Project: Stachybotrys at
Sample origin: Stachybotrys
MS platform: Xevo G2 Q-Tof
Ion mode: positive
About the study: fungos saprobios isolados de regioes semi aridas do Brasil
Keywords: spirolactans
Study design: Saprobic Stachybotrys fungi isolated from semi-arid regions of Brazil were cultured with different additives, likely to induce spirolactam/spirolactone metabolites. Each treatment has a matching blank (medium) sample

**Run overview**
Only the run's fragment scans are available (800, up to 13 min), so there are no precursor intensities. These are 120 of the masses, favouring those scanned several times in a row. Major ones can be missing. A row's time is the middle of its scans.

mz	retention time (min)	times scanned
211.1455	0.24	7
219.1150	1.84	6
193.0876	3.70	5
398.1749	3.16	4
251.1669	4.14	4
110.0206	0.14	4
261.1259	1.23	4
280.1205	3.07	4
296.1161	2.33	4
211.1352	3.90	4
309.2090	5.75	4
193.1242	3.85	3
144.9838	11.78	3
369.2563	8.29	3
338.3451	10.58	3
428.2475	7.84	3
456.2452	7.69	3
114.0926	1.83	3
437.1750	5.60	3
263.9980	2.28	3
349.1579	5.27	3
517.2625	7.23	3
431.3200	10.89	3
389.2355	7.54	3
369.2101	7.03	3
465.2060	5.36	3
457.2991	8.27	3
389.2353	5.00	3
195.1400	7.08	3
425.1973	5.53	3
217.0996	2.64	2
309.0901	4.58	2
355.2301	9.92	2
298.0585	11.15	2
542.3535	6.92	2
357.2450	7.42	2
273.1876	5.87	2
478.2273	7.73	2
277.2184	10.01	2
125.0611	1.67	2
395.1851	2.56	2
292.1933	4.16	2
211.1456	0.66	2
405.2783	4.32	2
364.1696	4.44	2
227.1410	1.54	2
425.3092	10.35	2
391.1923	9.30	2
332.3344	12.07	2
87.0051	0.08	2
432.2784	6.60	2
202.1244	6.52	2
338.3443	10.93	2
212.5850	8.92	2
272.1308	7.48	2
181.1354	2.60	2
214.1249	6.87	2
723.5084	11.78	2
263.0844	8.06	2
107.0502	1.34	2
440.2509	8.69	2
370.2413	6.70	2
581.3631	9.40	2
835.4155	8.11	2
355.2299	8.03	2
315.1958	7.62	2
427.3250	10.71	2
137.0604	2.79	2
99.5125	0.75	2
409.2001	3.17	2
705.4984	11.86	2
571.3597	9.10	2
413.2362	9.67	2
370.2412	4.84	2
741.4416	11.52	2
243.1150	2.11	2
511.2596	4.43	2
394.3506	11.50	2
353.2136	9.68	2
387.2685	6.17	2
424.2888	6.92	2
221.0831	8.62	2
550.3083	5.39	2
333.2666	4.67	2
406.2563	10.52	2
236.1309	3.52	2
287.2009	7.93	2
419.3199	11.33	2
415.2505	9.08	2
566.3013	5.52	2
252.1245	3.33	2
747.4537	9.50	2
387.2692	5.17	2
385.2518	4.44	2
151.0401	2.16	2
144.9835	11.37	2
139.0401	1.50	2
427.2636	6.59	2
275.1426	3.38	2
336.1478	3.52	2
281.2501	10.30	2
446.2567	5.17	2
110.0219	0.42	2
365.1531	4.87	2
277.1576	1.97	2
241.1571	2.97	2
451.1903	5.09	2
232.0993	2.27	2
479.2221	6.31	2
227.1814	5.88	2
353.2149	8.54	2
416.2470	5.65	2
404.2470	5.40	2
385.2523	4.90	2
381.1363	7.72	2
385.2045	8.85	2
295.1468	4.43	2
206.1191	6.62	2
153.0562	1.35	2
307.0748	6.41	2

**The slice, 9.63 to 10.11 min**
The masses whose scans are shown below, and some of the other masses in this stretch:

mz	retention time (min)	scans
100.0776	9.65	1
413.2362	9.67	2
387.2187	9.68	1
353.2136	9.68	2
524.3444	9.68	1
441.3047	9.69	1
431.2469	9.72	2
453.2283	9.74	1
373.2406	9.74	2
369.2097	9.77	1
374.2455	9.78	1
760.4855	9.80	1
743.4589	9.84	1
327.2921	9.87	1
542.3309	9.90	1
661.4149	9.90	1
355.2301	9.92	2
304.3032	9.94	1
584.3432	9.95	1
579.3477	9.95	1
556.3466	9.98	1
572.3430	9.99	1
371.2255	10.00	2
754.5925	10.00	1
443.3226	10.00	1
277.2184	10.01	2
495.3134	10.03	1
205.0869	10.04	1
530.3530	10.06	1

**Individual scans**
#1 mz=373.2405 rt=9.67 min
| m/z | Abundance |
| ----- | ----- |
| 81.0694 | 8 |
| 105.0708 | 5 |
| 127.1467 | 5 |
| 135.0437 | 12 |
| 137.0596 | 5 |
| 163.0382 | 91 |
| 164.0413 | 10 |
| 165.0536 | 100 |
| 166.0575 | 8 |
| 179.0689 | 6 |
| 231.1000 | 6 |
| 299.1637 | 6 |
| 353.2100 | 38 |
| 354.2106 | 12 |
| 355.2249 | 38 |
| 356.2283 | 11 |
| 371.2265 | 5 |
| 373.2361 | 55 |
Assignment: Ion C23H33O4+, likely [M+H]+ of C23H32O4; structure open. Likely class: Prenol lipids.
Annotated peaks: 373.2361 precursor; 355.2249 C23H31O3+ loss of H2O; 299.1637 C19H23O3+ loss of C4H10O; 231.1000 C14H15O3+; 179.0689 C10H11O3+; 165.0536 C9H9O3+; 163.0382 C9H7O3+; 137.0596 C8H9O2+; 135.0437 C8H7O2+; 81.0694 C6H9+

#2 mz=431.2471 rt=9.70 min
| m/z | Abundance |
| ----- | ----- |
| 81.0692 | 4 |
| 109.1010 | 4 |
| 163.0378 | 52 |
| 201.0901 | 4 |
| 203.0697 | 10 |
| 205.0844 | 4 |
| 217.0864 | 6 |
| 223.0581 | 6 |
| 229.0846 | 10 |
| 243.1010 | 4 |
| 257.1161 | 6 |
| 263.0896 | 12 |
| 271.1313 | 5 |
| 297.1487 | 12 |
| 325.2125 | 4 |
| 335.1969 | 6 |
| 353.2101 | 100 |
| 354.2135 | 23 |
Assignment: Ion C25H35O6+, likely [M+H]+ of C25H34O6; structure open.
Annotated peaks: 353.2101 C23H29O3+ loss of C2H6O3; 297.1487 C19H21O3+; 271.1313 C17H19O3+; 263.0896 C14H15O5+; 257.1161 C16H17O3+; 243.1010 C15H15O3+; 229.0846 C14H13O3+; 223.0581 C11H11O5+; 217.0864 C13H13O3+; 205.0844 C12H13O3+; 203.0697 C12H11O3+; 163.0378 C9H7O3+; 109.1010 C8H13+; 81.0692 C6H9+

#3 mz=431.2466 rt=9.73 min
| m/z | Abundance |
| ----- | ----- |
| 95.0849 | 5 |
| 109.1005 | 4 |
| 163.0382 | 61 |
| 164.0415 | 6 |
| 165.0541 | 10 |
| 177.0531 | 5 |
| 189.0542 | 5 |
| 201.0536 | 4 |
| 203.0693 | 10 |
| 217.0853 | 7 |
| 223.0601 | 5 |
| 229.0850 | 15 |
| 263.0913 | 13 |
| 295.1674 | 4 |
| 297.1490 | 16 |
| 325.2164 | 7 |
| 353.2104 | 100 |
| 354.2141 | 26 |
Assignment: The ion is C25H35O6+.
Annotated peaks: 353.2104 C23H29O3+ loss of C2H6O3; 325.2164 C22H29O2+; 297.1490 C19H21O3+; 295.1674 C20H23O2+; 263.0913 C14H15O5+; 229.0850 C14H13O3+; 223.0601 C11H11O5+; 217.0853 C13H13O3+; 203.0693 C12H11O3+; 201.0536 C12H9O3+; 189.0542 C11H9O3+; 177.0531 C10H9O3+; 165.0541 C9H9O3+; 163.0382 C9H7O3+; 109.1005 C8H13+; 95.0849 C7H11+

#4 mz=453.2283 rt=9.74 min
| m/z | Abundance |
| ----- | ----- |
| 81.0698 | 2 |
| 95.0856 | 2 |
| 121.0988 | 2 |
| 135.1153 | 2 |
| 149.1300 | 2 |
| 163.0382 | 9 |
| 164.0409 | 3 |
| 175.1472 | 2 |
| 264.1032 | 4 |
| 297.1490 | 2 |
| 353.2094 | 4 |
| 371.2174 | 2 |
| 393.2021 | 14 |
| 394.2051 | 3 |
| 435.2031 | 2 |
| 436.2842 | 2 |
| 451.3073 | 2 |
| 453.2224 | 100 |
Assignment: Comes out with scan 2, and the two masses fit one molecule, C25H34O6, as [M+H]+ there and [M+Na]+ here. So this ion is probably C25H34NaO6+.
Annotated peaks: 453.2224 precursor; 393.2021 C23H30NaO4+ loss of C2H4O2; 371.2174 C21H32NaO4+ loss of C4H2O2; 297.1490 C19H21O3+; 175.1472 C13H19+; 163.0382 C9H7O3+; 95.0856 C7H11+; 81.0698 C6H9+

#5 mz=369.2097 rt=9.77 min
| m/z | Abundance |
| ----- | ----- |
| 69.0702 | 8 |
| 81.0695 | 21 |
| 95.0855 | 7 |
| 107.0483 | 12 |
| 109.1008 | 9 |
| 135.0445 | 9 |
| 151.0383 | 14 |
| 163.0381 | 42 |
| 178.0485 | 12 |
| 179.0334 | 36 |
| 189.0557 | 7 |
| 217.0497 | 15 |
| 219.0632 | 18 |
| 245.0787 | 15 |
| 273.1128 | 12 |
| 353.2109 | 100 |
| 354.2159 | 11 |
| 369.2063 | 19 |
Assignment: The ion is C23H29O4+.
Annotated peaks: 369.2063 precursor; 273.1128 C16H17O4+ loss of C7H12; 245.0787 C14H13O4+; 219.0632 C12H11O4+; 217.0497 C12H9O4+; 179.0334 C9H7O4+; 163.0381 C9H7O3+; 151.0383 C8H7O3+; 135.0445 C8H7O2+; 109.1008 C8H13+; 107.0483 C7H7O+; 95.0855 C7H11+; 81.0695 C6H9+; 69.0702 C5H9+

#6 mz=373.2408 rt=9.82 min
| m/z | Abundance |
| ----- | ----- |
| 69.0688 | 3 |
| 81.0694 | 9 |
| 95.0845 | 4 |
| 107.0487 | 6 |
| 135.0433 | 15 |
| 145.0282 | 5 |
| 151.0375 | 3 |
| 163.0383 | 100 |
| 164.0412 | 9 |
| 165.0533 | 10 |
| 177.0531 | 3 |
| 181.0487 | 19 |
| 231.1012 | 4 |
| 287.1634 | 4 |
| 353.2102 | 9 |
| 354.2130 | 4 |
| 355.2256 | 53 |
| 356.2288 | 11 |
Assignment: The ion is C23H33O4+. Likely class: Prenol lipids.
Annotated peaks: 355.2256 C23H31O3+ loss of H2O; 231.1012 C14H15O3+; 181.0487 C9H9O4+; 165.0533 C9H9O3+; 163.0383 C9H7O3+; 145.0282 C9H5O2+; 135.0433 C8H7O2+; 107.0487 C7H7O+; 81.0694 C6H9+

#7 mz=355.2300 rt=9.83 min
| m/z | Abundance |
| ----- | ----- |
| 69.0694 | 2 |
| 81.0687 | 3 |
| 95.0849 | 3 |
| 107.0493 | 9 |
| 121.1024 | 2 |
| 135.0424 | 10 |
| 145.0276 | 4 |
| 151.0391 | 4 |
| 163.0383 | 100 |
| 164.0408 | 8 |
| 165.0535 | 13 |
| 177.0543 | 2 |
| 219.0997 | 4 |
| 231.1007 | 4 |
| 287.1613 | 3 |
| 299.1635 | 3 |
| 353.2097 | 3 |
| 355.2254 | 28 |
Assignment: The ion is C23H31O3+. Likely class: Prenol lipids.
Annotated peaks: 355.2254 precursor; 231.1007 C14H15O3+; 165.0535 C9H9O3+; 163.0383 C9H7O3+; 107.0493 C7H7O+

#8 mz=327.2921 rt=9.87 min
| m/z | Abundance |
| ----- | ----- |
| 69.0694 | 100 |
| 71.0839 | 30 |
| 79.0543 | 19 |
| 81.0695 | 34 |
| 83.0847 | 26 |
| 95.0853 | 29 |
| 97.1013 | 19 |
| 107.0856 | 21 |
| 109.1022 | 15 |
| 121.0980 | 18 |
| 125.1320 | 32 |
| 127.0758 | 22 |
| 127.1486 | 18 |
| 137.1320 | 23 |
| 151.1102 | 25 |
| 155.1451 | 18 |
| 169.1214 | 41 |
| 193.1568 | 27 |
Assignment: Ion C20H39O3+, likely [M+H]+ of C20H38O3; structure open.
Annotated peaks: 169.1214 C10H17O2+; 137.1320 C10H17+; 127.1486 C9H19+; 127.0758 C7H11O2+; 125.1320 C9H17+; 107.0856 C8H11+; 97.1013 C7H13+; 95.0853 C7H11+; 83.0847 C6H11+; 81.0695 C6H9+; 79.0543 C6H7+; 69.0694 C5H9+

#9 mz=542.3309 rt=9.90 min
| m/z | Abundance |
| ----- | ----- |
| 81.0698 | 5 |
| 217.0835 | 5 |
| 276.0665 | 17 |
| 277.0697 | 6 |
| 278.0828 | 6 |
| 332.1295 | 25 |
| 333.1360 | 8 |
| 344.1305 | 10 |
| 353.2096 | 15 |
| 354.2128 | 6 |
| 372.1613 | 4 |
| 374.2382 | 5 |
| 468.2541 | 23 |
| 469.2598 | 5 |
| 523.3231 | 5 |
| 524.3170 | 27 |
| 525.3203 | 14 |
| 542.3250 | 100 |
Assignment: Mass differences fit H2O to 524.3170. Low-mass fragments fit 81.0698 C6H9+. No formula scored well. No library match.

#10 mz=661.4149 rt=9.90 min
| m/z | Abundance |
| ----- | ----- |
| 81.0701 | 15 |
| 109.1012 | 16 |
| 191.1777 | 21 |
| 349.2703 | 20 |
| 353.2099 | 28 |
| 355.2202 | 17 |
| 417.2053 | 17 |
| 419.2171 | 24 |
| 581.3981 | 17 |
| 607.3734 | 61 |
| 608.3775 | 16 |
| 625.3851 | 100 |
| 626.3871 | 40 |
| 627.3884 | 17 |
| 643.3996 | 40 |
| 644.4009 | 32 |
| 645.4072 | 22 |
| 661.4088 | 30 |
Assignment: Mass differences fit H2O to 643.3996, 2 H2O to 625.3851, 3 H2O to 607.3734. Low-mass fragments fit 109.1012 C8H13+, 81.0701 C6H9+. No formula scored well. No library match.

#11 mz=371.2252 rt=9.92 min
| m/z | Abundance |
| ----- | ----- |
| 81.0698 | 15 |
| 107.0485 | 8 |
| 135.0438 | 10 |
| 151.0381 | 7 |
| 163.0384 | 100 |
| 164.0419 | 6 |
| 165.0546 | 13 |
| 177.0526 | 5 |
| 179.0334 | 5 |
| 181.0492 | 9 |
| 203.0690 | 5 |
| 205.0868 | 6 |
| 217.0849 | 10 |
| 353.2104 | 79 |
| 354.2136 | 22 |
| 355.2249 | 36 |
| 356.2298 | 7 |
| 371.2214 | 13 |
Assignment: The ion is C23H31O4+.
Annotated peaks: 371.2214 precursor; 353.2104 C23H29O3+ loss of H2O; 217.0849 C13H13O3+; 205.0868 C12H13O3+; 203.0690 C12H11O3+; 181.0492 C9H9O4+; 179.0334 C9H7O4+; 165.0546 C9H9O3+; 163.0384 C9H7O3+; 151.0381 C8H7O3+; 135.0438 C8H7O2+; 107.0485 C7H7O+; 81.0698 C6H9+

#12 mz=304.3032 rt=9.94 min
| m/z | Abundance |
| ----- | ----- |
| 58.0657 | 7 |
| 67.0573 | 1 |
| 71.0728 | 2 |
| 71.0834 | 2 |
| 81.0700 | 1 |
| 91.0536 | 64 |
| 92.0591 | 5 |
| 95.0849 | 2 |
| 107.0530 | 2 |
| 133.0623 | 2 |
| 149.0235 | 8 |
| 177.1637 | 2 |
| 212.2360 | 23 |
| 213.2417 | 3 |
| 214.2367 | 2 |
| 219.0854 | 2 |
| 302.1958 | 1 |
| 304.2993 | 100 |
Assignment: Benzododecinium, CCCCCCCCCCCC[N+](C)(C)Cc1ccccc1 or a close isomer (C21H38N, [M]+). Likely class: Benzene and substituted derivatives.
Annotated peaks: 304.2993 precursor; 212.2360 C14H30N+ loss of C7H8; 91.0536 C7H7+; 58.0657 C3H8N+

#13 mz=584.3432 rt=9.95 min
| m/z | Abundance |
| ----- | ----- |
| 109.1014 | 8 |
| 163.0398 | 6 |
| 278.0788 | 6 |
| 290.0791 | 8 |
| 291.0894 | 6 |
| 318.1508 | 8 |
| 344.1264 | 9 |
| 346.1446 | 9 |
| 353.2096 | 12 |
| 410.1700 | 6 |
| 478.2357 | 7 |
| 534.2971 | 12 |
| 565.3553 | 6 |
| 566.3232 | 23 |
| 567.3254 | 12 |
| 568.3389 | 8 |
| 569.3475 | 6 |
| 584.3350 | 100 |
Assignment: Low-mass fragments fit 109.1014 C8H13+. No formula scored well. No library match.

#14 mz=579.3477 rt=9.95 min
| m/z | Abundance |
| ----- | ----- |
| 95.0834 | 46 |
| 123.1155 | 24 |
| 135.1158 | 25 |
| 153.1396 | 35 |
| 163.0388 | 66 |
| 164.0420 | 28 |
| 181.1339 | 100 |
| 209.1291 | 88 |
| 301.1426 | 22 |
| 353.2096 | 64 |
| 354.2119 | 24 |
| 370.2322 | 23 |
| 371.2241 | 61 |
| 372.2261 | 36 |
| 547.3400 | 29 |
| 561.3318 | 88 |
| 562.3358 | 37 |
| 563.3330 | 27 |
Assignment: Mass differences fit H2O to 561.3318. No formula scored well. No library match.

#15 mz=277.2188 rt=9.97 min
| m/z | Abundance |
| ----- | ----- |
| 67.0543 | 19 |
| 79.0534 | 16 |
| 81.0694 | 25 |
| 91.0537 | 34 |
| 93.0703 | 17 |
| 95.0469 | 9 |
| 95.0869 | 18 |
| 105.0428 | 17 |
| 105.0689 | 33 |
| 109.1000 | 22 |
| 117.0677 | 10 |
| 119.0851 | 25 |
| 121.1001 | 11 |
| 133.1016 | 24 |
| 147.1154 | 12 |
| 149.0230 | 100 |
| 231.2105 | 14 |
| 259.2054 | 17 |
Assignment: The ion is C18H29O2+.
Annotated peaks: 259.2054 C18H27O+ loss of H2O; 231.2105 C17H27+ loss of CH2O2; 147.1154 C11H15+; 133.1016 C10H13+; 121.1001 C9H13+; 119.0851 C9H11+; 109.1000 C8H13+; 105.0689 C8H9+; 93.0703 C7H9+; 91.0537 C7H7+; 81.0694 C6H9+; 79.0534 C6H7+; 67.0543 C5H7+

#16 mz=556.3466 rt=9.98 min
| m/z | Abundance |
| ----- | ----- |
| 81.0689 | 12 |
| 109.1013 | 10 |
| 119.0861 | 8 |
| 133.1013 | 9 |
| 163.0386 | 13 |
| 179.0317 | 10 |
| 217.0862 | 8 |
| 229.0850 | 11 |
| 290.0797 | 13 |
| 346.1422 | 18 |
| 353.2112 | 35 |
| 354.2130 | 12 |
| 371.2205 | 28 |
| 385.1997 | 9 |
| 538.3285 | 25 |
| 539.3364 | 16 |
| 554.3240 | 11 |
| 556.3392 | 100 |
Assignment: Mass differences fit H2O to 538.3285. Low-mass fragments fit 133.1013 C10H13+, 119.0861 C9H11+, 109.1013 C8H13+. No formula scored well. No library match.

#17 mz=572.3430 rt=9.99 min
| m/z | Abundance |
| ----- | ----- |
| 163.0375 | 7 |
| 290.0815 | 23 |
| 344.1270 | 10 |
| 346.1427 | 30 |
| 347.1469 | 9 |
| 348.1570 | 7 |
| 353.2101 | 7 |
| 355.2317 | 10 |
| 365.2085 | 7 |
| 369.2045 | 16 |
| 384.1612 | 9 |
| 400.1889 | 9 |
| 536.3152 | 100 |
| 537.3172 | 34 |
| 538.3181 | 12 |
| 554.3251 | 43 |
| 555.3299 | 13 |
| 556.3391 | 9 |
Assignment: Best ion formula, uncertain: C36H46NO5+.
Annotated peaks: 554.3251 C36H44NO4+ loss of H2O; 536.3152 C36H42NO3+ loss of 2 H2O; 400.1889 C26H26NO3+; 384.1612 C25H22NO3+; 369.2045 C23H29O4+; 365.2085 C24H29O3+; 353.2101 C23H29O3+; 348.1570 C22H22NO3+; 346.1427 C22H20NO3+; 344.1270 C22H18NO3+; 290.0815 C18H12NO3+; 163.0375 C9H7O3+

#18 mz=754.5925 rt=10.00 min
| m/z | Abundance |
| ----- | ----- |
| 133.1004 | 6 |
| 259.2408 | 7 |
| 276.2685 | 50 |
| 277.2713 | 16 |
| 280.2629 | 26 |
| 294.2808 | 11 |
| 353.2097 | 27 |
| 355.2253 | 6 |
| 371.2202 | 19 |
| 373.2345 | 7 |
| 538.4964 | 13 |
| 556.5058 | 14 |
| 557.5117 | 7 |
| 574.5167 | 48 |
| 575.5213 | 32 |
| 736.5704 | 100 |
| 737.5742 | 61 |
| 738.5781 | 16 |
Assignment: Ion C43H80NO9+, likely [M+H]+ of C43H79NO9; structure open.
Annotated peaks: 737.5742 C43H79NO8+•; 736.5704 C43H78NO8+ loss of H2O; 574.5167 C37H68NO3+; 557.5117 C34H69O5+; 556.5058 C37H66NO2+; 373.2345 C23H33O4+; 371.2202 C23H31O4+; 355.2253 C23H31O3+; 353.2097 C23H29O3+; 280.2629 C18H34NO+; 276.2685 C19H34N+; 259.2408 C19H31+; 133.1004 C10H13+

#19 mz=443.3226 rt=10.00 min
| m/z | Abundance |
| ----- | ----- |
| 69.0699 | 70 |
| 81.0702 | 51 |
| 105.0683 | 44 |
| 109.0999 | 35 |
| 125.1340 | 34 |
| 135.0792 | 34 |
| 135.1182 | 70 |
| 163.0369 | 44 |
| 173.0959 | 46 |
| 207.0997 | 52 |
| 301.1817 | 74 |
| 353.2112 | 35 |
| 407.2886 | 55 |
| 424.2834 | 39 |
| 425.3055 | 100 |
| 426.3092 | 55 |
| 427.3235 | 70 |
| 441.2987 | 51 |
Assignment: Best ion formula, uncertain: C28H43O4+. A better scan would help confirm this.

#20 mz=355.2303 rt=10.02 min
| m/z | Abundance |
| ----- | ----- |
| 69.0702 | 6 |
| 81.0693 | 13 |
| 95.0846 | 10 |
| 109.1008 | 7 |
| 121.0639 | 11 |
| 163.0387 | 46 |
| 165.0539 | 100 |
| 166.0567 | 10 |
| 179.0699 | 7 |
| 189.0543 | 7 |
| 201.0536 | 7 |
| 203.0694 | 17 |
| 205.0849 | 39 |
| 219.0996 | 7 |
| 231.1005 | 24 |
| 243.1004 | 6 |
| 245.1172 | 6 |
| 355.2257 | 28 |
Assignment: The ion is C23H31O3+.
Annotated peaks: 355.2257 precursor; 245.1172 C15H17O3+; 243.1004 C15H15O3+; 231.1005 C14H15O3+; 219.0996 C13H15O3+; 205.0849 C12H13O3+; 203.0694 C12H11O3+; 201.0536 C12H9O3+; 189.0543 C11H9O3+; 179.0699 C10H11O3+; 165.0539 C9H9O3+; 163.0387 C9H7O3+; 121.0639 C8H9O+; 109.1008 C8H13+; 95.0846 C7H11+; 81.0693 C6H9+; 69.0702 C5H9+

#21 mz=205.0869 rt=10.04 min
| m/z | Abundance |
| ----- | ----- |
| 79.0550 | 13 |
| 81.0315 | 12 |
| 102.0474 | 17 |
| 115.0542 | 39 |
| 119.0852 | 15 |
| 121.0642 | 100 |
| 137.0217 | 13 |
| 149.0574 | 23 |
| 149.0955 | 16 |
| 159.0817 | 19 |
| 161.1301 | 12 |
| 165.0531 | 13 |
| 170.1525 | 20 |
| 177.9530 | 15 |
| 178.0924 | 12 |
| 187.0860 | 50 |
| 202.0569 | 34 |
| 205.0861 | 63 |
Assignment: Ion C12H13O3+, likely [M+H]+ of C12H12O3; structure open.

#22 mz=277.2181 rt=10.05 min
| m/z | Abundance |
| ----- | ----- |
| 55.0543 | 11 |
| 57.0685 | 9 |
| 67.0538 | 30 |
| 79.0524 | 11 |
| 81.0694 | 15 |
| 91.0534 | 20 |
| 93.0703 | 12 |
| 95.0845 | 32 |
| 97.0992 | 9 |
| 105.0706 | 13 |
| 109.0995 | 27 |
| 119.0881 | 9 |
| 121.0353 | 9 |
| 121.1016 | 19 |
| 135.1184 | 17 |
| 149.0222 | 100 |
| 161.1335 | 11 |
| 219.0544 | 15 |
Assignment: The ion is C18H29O2+. Much of the strong signal is not assigned to this ion.

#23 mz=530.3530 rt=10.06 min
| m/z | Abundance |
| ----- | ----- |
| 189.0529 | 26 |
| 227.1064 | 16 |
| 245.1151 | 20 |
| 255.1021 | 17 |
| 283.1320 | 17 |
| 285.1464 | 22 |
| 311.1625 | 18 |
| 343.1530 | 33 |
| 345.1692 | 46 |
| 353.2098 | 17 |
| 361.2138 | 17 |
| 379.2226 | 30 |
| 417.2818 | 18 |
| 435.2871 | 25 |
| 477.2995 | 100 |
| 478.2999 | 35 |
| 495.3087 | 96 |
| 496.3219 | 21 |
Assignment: Best ion formula, uncertain: C31H48NO6+.
Annotated peaks: 495.3087 C31H43O5+ loss of H2O + NH3; 477.2995 C31H41O4+ loss of 2 H2O + NH3; 435.2871 C29H39O3+; 353.2098 C23H29O3+; 345.1692 C20H25O5+; 343.1530 C20H23O5+; 311.1625 C20H23O3+; 285.1464 C18H21O3+; 283.1320 C18H19O3+; 255.1021 C16H15O3+; 245.1151 C15H17O3+; 227.1064 C15H15O2+; 189.0529 C11H9O3+

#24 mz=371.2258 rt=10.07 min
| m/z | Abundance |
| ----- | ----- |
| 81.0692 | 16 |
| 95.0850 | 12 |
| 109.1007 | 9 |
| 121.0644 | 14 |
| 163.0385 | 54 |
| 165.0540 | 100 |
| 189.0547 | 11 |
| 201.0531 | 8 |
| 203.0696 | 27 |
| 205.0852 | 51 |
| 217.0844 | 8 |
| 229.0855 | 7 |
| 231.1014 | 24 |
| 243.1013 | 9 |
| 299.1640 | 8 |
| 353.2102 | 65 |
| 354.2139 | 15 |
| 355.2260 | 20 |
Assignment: The ion is C23H31O4+.
Chance of each structure: Daurichromenic acid, CC(C)=CCCC(C)=CCCC1(C)C=Cc2c(cc(C)c(C(=O)O)c2O)O1 as [M+H]+ (0.10); CC(C)=CCCC(C)=CCCC1(C)Oc2c(C=O)c(CO)cc(O)c2CC1O as [M+H-H2O]+ (0.10); something else (0.80)
Annotated peaks: 353.2102 C23H29O3+ loss of H2O; 299.1640 C19H23O3+ loss of C4H8O; 243.1013 C15H15O3+; 231.1014 C14H15O3+; 229.0855 C14H13O3+; 217.0844 C13H13O3+; 205.0852 C12H13O3+; 203.0696 C12H11O3+; 201.0531 C12H9O3+; 189.0547 C11H9O3+; 165.0540 C9H9O3+; 163.0385 C9H7O3+; 121.0644 C8H9O+; 109.1007 C8H13+; 95.0850 C7H11+; 81.0692 C6H9+

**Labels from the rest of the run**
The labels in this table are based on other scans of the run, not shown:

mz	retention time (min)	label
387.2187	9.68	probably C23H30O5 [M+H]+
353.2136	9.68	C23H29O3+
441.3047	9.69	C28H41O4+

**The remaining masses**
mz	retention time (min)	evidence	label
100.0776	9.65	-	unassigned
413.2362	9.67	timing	probably [M+H-H2O]+ of the molecule that gives 431.2469 (C25H34O6)
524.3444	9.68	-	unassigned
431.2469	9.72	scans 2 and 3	probably C25H34O6 [M+H]+
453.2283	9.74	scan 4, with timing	probably [M+Na]+ of the molecule that gives 431.2469 (C25H34O6)
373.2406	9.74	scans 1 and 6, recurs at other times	probably C23H32O4 [M+H]+ (perhaps background, or a peak's tail)
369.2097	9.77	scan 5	C23H29O4+
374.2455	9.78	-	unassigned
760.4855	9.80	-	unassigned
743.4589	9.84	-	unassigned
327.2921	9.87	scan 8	probably C20H38O3 [M+H]+
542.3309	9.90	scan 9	unassigned
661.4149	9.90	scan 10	unassigned
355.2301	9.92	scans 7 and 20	C23H31O3+
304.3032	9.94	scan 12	Benzododecinium or an isomer, C21H38N [M]+, usually a lab contaminant
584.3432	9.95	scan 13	unassigned
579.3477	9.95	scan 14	unassigned
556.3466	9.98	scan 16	unassigned
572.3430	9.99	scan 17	tentatively C36H46NO5+
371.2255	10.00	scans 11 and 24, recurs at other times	C23H31O4+ (perhaps background, or a peak's tail)
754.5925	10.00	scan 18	probably C43H79NO9 [M+H]+
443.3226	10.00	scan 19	tentatively C28H43O4+
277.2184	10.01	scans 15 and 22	C18H29O2+
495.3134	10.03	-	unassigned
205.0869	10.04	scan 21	probably C12H12O3 [M+H]+
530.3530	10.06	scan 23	tentatively C31H48NO6+

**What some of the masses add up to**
- At 9.72 min, 3 masses probably come from one molecule, C25H34O6: 431.2469 [M+H]+, 453.2283 [M+Na]+ and 413.2362 [M+H-H2O]+.